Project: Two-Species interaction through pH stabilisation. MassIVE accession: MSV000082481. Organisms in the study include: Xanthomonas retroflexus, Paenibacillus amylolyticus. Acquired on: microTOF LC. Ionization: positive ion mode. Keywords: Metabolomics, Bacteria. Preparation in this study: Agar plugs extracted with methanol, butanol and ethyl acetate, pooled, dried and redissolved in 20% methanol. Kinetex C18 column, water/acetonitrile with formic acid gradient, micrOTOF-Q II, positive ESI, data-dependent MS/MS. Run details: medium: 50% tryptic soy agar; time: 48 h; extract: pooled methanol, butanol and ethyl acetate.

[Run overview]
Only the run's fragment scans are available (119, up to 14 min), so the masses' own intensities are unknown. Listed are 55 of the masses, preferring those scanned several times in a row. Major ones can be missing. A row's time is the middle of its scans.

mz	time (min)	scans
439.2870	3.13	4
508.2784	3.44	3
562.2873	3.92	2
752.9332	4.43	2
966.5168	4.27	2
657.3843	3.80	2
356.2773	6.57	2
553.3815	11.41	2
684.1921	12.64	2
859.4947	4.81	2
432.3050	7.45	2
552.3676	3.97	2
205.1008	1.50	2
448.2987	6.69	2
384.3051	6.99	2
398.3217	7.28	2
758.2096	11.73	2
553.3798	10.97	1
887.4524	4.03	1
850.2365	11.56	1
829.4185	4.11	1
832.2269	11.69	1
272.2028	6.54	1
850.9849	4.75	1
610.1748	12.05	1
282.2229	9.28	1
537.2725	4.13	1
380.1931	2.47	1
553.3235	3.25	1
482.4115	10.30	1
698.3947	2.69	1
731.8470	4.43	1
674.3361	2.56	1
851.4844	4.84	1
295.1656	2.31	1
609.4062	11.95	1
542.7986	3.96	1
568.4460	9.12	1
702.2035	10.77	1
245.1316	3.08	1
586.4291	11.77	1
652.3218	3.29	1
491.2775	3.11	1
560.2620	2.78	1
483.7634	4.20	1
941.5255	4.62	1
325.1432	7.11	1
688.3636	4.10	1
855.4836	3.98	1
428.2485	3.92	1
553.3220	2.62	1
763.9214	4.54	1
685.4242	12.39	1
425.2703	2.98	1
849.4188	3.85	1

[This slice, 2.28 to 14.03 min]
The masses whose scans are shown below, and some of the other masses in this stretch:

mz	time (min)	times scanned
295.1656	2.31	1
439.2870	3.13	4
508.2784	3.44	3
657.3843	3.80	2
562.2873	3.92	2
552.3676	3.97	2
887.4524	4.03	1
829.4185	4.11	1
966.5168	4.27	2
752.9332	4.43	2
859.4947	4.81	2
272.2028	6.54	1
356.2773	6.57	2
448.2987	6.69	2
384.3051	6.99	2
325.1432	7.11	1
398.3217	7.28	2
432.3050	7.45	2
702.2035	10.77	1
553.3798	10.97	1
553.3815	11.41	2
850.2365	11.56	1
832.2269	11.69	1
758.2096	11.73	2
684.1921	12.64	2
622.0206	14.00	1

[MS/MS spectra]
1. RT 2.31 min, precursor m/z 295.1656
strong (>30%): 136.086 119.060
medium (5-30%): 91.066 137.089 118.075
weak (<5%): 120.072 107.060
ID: Ion formula probably C16H19N6+. Confidence 0.51.
Ranked candidates for C16H18N6 [M+H]+:
  CC(=Nc1ccc(N)c(C=N)c1)N=C(N)c1cccc(N)c1: 0.14
  not listed: 0.86

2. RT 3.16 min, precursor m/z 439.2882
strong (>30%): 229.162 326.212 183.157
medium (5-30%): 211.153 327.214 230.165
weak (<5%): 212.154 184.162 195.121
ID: Ion C22H39N4O5+, likely [M+H]+ of C22H38N4O5; structure open. A better scan would help confirm this. Confidence 0.77.

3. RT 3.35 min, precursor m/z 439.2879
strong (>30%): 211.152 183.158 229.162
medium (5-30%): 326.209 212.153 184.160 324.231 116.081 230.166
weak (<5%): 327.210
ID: Ion formula probably C22H39N4O5+. A better scan would help confirm this. Much of the strong signal is not assigned to this ion.

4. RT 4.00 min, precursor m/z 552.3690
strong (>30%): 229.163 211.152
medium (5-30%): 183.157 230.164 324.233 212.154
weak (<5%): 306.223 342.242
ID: Ion C28H50N5O6+, likely [M+H]+ of C28H49N5O6; structure open. Much of the strong signal is not assigned to this ion.

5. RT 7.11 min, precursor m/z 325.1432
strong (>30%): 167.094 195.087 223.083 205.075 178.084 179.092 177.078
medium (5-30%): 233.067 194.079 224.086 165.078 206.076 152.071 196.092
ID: Ion formula probably C20H21O4+. A better scan would help confirm this. Much of the strong signal is not assigned to this ion.

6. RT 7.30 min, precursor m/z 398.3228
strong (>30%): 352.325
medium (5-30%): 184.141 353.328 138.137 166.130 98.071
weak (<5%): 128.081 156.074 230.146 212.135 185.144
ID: Ion formula probably C23H44NO4+. Confidence 0.72.

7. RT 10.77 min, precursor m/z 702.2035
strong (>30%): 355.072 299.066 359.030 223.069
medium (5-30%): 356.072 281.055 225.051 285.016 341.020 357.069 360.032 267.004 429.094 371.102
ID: Likely siloxane background ion. Confidence 0.95.

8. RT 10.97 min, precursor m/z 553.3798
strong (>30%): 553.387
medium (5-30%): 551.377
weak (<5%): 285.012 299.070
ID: Likely siloxane background ion. A better scan would help confirm this. Confidence 0.91.

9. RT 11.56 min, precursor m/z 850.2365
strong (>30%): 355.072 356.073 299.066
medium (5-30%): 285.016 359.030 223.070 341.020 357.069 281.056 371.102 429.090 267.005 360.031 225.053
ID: Likely siloxane background ion. Confidence 0.95.

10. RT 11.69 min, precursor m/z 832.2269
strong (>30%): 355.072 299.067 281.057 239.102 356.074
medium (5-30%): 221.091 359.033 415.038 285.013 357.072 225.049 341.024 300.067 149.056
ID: Likely siloxane background ion. Confidence 0.95.

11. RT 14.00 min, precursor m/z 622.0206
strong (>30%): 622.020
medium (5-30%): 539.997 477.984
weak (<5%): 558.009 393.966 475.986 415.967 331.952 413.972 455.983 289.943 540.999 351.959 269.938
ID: Likely inorganic or metal-containing ion. A better scan would help confirm this. Confidence 0.75.

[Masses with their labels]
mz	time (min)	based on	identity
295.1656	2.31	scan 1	tentatively C16H19N6+
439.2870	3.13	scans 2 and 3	probably C22H38N4O5 [M+H]+
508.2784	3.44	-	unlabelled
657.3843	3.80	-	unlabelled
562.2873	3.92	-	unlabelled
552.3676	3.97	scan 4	probably C28H49N5O6 [M+H]+ (the spectrum may be mixed)
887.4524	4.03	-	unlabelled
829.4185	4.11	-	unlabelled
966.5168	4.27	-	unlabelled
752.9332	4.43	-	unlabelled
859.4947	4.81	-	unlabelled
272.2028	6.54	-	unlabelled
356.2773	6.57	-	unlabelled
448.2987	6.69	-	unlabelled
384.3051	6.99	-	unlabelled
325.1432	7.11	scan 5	tentatively C20H21O4+ (the spectrum may be mixed)
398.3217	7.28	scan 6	tentatively C23H44NO4+
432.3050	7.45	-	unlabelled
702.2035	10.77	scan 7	probably a siloxane background ion
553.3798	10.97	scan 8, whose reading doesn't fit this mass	unlabelled
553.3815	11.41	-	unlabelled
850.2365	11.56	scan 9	probably a siloxane background ion
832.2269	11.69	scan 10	probably a siloxane background ion
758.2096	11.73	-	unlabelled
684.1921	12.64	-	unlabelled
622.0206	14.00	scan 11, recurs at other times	probably an inorganic or metal-containing ion (perhaps background, or a peak's tail)